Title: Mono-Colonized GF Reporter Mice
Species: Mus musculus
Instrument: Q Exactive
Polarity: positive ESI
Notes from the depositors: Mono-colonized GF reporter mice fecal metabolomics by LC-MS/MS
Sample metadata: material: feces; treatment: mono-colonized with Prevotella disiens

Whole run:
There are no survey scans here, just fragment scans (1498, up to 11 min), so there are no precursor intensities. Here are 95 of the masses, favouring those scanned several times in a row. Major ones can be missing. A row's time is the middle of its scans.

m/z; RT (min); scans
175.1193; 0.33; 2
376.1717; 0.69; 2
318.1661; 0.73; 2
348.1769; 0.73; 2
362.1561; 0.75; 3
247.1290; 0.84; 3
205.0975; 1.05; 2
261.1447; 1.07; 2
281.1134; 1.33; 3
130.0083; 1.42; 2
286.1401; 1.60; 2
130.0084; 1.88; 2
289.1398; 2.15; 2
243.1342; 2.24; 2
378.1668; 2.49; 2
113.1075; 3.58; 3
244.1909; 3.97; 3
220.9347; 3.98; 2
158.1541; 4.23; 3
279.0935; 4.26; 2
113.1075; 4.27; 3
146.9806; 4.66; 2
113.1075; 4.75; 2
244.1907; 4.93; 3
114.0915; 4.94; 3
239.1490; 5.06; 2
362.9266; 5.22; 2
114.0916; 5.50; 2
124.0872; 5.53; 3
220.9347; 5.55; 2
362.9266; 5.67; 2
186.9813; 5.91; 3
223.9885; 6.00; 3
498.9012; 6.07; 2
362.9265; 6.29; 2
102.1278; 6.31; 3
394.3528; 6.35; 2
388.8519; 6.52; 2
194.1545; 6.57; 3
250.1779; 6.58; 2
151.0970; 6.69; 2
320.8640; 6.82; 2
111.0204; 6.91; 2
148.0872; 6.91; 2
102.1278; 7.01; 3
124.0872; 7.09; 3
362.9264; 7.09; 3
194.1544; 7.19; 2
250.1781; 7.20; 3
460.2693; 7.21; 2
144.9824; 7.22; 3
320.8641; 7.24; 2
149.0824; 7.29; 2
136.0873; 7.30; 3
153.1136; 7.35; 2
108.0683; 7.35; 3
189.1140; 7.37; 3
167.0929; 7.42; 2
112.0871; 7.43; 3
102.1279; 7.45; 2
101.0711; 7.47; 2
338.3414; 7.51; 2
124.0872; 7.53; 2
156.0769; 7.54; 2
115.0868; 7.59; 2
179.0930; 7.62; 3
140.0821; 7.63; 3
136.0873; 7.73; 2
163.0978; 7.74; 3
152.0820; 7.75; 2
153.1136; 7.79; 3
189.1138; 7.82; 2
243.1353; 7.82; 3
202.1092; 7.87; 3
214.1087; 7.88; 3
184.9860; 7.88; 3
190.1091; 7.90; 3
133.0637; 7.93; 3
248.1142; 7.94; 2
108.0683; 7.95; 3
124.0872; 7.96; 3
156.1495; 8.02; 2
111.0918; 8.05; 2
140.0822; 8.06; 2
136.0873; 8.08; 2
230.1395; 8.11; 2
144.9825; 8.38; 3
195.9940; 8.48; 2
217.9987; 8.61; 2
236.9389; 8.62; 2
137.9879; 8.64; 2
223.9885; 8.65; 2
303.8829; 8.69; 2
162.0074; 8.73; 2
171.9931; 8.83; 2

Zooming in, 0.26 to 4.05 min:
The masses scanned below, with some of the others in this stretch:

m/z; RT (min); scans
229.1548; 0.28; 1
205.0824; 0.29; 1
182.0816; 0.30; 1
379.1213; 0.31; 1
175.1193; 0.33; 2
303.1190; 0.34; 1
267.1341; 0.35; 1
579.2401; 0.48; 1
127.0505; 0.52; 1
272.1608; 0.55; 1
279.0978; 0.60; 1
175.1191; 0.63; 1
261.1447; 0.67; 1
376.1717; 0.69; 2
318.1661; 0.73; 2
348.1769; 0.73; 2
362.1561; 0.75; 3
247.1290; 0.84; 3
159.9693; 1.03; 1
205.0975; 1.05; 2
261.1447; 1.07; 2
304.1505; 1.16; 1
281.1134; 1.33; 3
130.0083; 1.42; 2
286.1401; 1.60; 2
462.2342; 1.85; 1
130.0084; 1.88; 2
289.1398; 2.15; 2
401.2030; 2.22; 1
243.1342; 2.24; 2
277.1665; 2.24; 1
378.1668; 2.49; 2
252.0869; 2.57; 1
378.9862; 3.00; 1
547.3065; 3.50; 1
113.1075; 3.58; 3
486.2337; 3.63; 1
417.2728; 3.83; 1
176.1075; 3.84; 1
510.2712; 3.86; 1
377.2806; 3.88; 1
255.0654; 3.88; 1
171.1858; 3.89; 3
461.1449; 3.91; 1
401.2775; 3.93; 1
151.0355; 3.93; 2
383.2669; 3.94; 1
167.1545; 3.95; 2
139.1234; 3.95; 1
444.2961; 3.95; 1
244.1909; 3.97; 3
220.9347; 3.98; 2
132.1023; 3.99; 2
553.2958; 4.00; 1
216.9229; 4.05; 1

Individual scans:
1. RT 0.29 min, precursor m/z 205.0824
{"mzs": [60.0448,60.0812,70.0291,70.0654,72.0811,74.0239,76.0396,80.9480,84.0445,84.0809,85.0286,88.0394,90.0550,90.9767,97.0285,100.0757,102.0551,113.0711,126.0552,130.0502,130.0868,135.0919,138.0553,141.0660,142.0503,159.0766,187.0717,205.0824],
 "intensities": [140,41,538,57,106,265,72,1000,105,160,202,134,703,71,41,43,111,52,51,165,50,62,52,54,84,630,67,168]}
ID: Ion C7H13N2O5+, likely [M+H]+ of C7H12N2O5; structure open. Confidence 0.99.
Peaks:
- 205.0824 = precursor
- 187.0717 = C7H11N2O4+ (H2O lost)
- 159.0766 = C6H11N2O3+ (CH2O2 lost)
- 142.0503 = C6H8NO3+ (CH5NO2 lost)
- 141.0660 = C6H9N2O2+ (CH2O2 + H2O lost)
- 130.0868 = C6H12NO2+ (CHNO3 lost)
- 130.0502 = C5H8NO3+ (C2H5NO2 lost)
- 126.0552 = C6H8NO2+ (CH5NO3 lost)
- 113.0711 = C5H9N2O+ (C2H4O4 lost)
- 102.0551 = C4H8NO2+
- 100.0757 = C5H10NO+
- 97.0285 = C5H5O2+
- 90.0550 = C3H8NO2+
- 88.0394 = C3H6NO2+
- 85.0286 = C4H5O2+
- 84.0809 = C5H10N+
- 84.0445 = C4H6NO+
- 76.0396 = C2H6NO2+
- 74.0239 = C2H4NO2+
- 72.0811 = C4H10N+
- 70.0654 = C4H8N+
- 70.0291 = C3H4NO+
- 60.0812 = C3H10N+
- 60.0448 = C2H6NO+
Structure candidates for C7H12N2O5 [M+H]+, most likely first:
- 17% aspartylalanine, CC(NC(=O)C(N)CC(=O)O)C(=O)O
- 14% beta-aspartyl-alanine, CC(NC(=O)CC(N)C(=O)O)C(=O)O
- 69% not listed

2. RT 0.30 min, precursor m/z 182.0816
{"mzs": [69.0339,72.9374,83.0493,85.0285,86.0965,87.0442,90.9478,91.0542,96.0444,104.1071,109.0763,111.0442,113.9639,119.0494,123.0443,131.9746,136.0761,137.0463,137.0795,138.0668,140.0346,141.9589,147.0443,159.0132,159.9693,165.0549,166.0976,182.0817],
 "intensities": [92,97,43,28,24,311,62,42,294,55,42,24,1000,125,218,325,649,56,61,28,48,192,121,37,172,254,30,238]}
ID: Tentatively Tyrosine, NC(Cc1ccc(O)cc1)C(=O)O (C9H11NO3, [M+H]+). Confidence 0.66.
Peaks:
- 182.0817 = precursor
- 165.0549 = C9H9O3+ (NH3 lost)
- 147.0443 = C9H7O2+ (H2O + NH3 lost)
- 140.0346 = C6H6NO3+ (C3H6 lost)
- 136.0761 = C8H10NO+ (CH2O2 lost)
- 123.0443 = C7H7O2+ (C2H5NO lost)
- 119.0494 = C8H7O+ (CH5NO2 lost)
- 96.0444 = C5H6NO+ (C4H6O2 lost)
- 91.0542 = C7H7+ (C2H5NO3 lost)
- 87.0442 = C4H7O2+ (C5H5NO lost)
- 83.0493 = C5H7O+ (C4H5NO2 lost)
- 69.0339 = C4H5O+
Structure candidates for C9H11NO3 [M+H]+, most likely first:
- 66% Tyrosine, NC(Cc1ccc(O)cc1)C(=O)O
- 34% not listed

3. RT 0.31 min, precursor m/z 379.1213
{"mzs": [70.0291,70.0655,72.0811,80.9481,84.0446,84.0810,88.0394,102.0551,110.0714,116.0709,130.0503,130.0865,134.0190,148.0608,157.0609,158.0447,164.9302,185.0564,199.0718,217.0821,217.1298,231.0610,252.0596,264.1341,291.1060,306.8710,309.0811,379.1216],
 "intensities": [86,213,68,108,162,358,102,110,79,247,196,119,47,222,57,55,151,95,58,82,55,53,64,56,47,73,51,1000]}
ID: Small ions: 157.0609 C6H9N2O3+, 130.0503 C5H8NO3+, 116.0709 C5H10NO2+, 102.0551 C4H8NO2+, 88.0394 C3H6NO2+, 84.0810 C5H10N+, 84.0446 C4H6NO+, 72.0811 C4H10N+, 70.0655 C4H8N+, 70.0291 C3H4NO+. Commonly read as 84.0810 (lysine or pipecolate immonium), 84.0446 (glutamate or glutamine fragment), 70.0655 (proline immonium), though other structures fit.

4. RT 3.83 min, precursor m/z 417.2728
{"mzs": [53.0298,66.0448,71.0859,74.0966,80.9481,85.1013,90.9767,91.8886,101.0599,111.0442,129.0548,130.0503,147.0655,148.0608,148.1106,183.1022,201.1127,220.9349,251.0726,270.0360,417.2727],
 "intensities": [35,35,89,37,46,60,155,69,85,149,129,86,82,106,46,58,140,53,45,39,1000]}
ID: Composition C22H38N2NaO4+; not identified further. This ion alone may not settle the call. Confidence 0.97.
Peaks:
- 417.2727 = precursor
- 201.1127 = C10H17O4+
- 183.1022 = C10H15O3+
- 148.1106 = C8H15NNa+
- 148.0608 = C5H10NO4+
- 147.0655 = C6H11O4+
- 130.0503 = C5H8NO3+
- 129.0548 = C6H9O3+
- 111.0442 = C6H7O2+
- 101.0599 = C5H9O2+
- 85.1013 = C6H13+
- 74.0966 = C4H12N+
- 71.0859 = C5H11+

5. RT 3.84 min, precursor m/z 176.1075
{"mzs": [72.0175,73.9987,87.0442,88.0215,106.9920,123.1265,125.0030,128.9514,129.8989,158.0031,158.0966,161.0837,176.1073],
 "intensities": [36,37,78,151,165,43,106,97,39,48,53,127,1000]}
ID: Composition C11H14NO+; not identified further. This scan alone may not settle the call.

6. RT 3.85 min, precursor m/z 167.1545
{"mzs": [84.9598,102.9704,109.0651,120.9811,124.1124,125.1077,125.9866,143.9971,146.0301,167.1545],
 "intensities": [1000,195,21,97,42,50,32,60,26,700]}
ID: Ion formula probably C10H19N2+. The call may need more than this one scan. Some main peaks are unassigned, so the spectrum may be mixed.

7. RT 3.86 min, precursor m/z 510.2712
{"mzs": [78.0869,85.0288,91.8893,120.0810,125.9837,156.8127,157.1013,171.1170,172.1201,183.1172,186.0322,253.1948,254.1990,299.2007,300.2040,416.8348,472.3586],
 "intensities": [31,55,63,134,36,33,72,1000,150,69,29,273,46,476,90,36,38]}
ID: Ion formula probably C26H40NO9+. Confidence 0.58.
Peaks:
- 299.2007 = C20H27O2+
- 253.1948 = C19H25+
- 183.1172 = C14H15+
- 171.1170 = C13H15+
- 157.1013 = C12H13+
- 85.0288 = C4H5O2+

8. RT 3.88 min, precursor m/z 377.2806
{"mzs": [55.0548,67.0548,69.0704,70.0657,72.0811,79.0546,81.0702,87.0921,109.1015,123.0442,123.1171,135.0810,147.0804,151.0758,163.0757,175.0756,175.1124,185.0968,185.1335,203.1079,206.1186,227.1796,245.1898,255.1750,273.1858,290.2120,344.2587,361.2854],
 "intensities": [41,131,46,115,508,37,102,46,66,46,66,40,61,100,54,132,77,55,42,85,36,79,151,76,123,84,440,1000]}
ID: Composition C22H37N2O3+; not identified further.

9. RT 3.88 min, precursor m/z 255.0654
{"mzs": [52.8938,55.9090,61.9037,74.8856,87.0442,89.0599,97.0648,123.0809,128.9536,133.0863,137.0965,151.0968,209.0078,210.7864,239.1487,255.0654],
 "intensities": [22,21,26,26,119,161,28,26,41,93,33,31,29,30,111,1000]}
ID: Ion formula probably C15H11O4+. Possibly formed in the source.

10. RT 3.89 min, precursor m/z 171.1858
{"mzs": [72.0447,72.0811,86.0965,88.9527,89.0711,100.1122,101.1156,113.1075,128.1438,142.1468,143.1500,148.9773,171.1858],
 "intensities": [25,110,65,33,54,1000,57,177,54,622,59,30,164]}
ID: Ion C10H23N2+, likely [M+H]+ of C10H22N2; structure open. Confidence 0.89.
Peaks:
- 171.1858 = precursor
- 128.1438 = C8H18N+ (C2H5N lost)
- 113.1075 = C6H13N2+ (C4H10 lost)
- 100.1122 = C6H14N+ (C4H9N lost)
- 86.0965 = C5H12N+ (C5H11N lost)
- 72.0811 = C4H10N+ (C6H13N lost)
Structure candidates for C10H22N2 [M+H]+, most likely first:
- 17% N,N,N',N'-tetraethylethene-1,2-diamine, CCN(C=CN(CC)CC)CC
- 83% not listed

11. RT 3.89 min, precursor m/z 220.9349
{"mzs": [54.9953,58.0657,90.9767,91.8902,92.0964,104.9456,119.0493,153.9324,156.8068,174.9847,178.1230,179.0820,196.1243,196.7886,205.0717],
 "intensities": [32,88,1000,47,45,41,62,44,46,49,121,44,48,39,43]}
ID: Likely inorganic or metal-containing ion. This scan alone may not settle the call. Confidence 0.78.

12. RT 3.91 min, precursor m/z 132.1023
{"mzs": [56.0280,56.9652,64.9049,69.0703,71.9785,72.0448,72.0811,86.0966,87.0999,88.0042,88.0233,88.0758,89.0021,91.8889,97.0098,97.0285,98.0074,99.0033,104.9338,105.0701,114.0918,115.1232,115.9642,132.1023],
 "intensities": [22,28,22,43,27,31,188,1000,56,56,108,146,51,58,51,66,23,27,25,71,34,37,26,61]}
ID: Tentatively Leucine, CC(C)CC(N)C(=O)O or a related isomer (C6H13NO2, [M+H]+). Confidence 0.68. Likely class: Carboxylic acids and derivatives.
Peaks:
- 132.1023 = precursor
- 88.0758 = C4H10NO+ (C2H4O lost)
- 86.0966 = C5H12N+ (CH2O2 lost)
- 72.0811 = C4H10N+ (C2H4O2 lost)
- 69.0703 = C5H9+ (CH5NO2 lost)

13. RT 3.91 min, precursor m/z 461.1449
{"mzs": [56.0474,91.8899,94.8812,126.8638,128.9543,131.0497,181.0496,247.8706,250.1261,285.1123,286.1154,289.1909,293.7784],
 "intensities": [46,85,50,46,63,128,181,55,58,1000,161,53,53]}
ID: Ion C23H25O10+, likely [M+H]+ of C23H24O10; structure open. This scan alone may not settle the call. Confidence 0.89.
Peaks:
- 285.1123 = C17H17O4+
- 181.0496 = C9H9O4+
- 131.0497 = C9H7O+

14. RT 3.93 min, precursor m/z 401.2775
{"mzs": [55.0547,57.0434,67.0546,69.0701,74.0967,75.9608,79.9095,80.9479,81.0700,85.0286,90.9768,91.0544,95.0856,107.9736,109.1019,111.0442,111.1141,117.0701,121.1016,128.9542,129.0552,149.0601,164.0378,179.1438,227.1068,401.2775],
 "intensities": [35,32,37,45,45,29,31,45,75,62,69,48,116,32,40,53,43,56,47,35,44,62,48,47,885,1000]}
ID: Ion formula probably C22H38N2NaO3+. This ion alone may not settle the call.

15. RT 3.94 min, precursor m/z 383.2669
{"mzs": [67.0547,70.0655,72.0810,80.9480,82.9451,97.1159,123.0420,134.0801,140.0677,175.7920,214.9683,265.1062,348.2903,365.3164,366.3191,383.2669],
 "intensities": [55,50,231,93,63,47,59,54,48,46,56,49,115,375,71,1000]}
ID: Composition C22H36N2NaO2+; not identified further. This ion alone may not settle the call.

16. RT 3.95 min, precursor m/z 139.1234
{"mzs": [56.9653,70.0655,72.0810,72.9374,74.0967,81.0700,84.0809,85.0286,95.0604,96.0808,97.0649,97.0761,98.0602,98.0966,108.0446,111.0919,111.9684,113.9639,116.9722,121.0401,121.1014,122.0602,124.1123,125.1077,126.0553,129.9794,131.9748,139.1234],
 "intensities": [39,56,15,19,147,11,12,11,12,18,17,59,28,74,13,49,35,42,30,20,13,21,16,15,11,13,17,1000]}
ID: Ion formula probably C8H15N2+. The call may need more than this one scan. Confidence 0.73.
Peaks:
- 139.1234 = precursor
- 125.1077 = C7H13N2+ (CH2 lost)
- 111.0919 = C6H11N2+ (C2H4 lost)
- 98.0966 = C6H12N+ (C2H3N lost)
- 97.0761 = C5H9N2+ (C3H6 lost)
- 96.0808 = C6H10N+ (C2H5N lost)
- 95.0604 = C5H7N2+ (C3H8 lost)
- 84.0809 = C5H10N+ (C3H5N lost)
- 81.0700 = C6H9+ (C2H6N2 lost)
- 74.0967 = C4H12N+ (C4H3N lost)
- 72.0810 = C4H10N+ (C4H5N lost)
- 70.0655 = C4H8N+ (C4H7N lost)

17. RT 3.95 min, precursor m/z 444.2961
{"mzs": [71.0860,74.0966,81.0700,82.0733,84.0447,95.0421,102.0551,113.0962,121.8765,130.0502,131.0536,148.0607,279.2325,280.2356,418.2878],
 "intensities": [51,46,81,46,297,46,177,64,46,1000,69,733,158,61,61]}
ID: Tentatively 2-(17-carboxyheptadecanoylamino)pentanedioic acid, O=C(O)CCCCCCCCCCCCCCCCC(=O)NC(CCC(=O)O)C(=O)O or a related isomer (C23H41NO7, [M+H]+). Confidence 0.52. Likely class: Carboxylic acids and derivatives.
Peaks:
- 279.2325 = C18H31O2+
- 148.0607 = C5H10NO4+
- 130.0502 = C5H8NO3+
- 113.0962 = C7H13O+
- 102.0551 = C4H8NO2+
- 84.0447 = C4H6NO+
- 81.0700 = C6H9+
- 74.0966 = C4H12N+
- 71.0860 = C5H11+
Structure candidates for C23H41NO7 [M+H]+, most likely first:
- 17% 2-(17-carboxyheptadecanoylamino)pentanedioic acid, O=C(O)CCCCCCCCCCCCCCCCC(=O)NC(CCC(=O)O)C(=O)O
- 5% O=C(O)CCC(NC(=O)CCCCCCCC1OC1CCCCCCCCO)C(=O)O (in silico)
- 4% CCCCCCC(O)CC1OC1CCCCCCCC(=O)NC(CCC(=O)O)C(=O)O (in silico)
- 74% not listed

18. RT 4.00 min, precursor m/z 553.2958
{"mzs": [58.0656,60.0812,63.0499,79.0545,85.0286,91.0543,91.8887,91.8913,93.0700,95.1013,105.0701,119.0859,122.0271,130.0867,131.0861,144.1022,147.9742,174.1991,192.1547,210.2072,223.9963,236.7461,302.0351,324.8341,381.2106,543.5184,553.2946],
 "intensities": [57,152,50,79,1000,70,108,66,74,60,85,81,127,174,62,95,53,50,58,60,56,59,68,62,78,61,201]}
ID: Small ions: 131.0861 C10H11+, 130.0867 C6H12NO2+, 119.0859 C9H11+, 105.0701 C8H9+, 93.0700 C7H9+, 91.0543 C7H7+, 85.0286 C4H5O2+, 79.0545 C6H7+, 60.0812 C3H10N+, 58.0656 C3H8N+. Commonly read as 85.0286 (the acylcarnitine marker), though other structures fit.

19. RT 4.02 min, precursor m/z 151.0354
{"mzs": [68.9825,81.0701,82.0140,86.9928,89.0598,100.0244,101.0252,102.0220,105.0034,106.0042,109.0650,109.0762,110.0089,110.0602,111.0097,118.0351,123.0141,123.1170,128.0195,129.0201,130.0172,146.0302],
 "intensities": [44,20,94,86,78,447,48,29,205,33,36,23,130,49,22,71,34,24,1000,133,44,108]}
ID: Likely magnesium adduct ion: MgC5H7N2O2+. Confidence 0.79.

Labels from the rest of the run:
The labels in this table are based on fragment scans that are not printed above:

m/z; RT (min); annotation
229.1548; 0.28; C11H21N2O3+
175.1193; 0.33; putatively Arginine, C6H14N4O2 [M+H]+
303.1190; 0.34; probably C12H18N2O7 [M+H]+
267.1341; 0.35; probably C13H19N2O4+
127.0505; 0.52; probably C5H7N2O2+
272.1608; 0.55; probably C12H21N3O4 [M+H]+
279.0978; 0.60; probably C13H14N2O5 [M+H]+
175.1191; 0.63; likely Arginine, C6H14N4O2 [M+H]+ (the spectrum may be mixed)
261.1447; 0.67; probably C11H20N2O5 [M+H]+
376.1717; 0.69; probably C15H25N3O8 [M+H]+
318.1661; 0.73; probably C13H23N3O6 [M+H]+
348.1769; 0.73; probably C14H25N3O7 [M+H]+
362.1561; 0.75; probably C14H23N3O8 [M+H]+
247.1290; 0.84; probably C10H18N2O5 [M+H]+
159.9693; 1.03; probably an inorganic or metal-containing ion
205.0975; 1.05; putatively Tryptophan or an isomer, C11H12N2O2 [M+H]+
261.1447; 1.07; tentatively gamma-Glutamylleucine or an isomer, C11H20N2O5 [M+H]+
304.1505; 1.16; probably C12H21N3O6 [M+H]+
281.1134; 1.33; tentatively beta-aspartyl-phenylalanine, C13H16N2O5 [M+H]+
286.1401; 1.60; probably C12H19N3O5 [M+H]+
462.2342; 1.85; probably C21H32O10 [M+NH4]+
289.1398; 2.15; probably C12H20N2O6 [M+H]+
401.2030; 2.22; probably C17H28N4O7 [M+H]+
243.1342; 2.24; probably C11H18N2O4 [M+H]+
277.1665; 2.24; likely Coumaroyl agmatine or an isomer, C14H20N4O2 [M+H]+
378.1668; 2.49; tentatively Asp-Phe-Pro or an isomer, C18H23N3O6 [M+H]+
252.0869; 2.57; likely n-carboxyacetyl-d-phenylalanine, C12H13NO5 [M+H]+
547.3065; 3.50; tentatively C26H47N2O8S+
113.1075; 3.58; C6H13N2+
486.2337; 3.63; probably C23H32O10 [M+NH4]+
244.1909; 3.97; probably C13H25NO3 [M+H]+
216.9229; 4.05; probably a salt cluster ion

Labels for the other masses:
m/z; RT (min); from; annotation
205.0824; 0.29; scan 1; probably C7H12N2O5 [M+H]+
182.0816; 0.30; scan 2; tentatively Tyrosine, C9H11NO3 [M+H]+
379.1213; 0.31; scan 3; unknown
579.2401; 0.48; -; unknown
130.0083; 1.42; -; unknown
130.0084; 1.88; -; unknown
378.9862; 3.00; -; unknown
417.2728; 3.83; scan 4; probably C22H38N2NaO4+
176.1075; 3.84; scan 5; probably C11H14NO+
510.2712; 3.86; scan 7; tentatively C26H40NO9+
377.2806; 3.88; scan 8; probably C22H37N2O3+
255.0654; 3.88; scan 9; tentatively C15H11O4+
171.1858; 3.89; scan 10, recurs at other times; probably C10H22N2 [M+H]+ (perhaps background, or a peak's tail)
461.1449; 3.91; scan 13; probably C23H24O10 [M+H]+
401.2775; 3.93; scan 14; tentatively C22H38N2NaO3+
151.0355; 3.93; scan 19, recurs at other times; probably a magnesium adduct ion (perhaps background, or a peak's tail)
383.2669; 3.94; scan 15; probably C22H36N2NaO2+
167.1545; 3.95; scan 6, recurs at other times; tentatively C10H19N2+ (the spectrum may be mixed) (perhaps background, or a peak's tail)
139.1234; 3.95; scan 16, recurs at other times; tentatively C8H15N2+ (perhaps background, or a peak's tail)
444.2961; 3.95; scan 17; tentatively 2-(17-carboxyheptadecanoylamino)pentanedioic acid or an isomer, C23H41NO7 [M+H]+
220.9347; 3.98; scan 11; probably an inorganic or metal-containing ion
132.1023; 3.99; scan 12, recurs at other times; tentatively Leucine or an isomer, C6H13NO2 [M+H]+ (perhaps background, or a peak's tail)
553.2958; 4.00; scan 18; unknown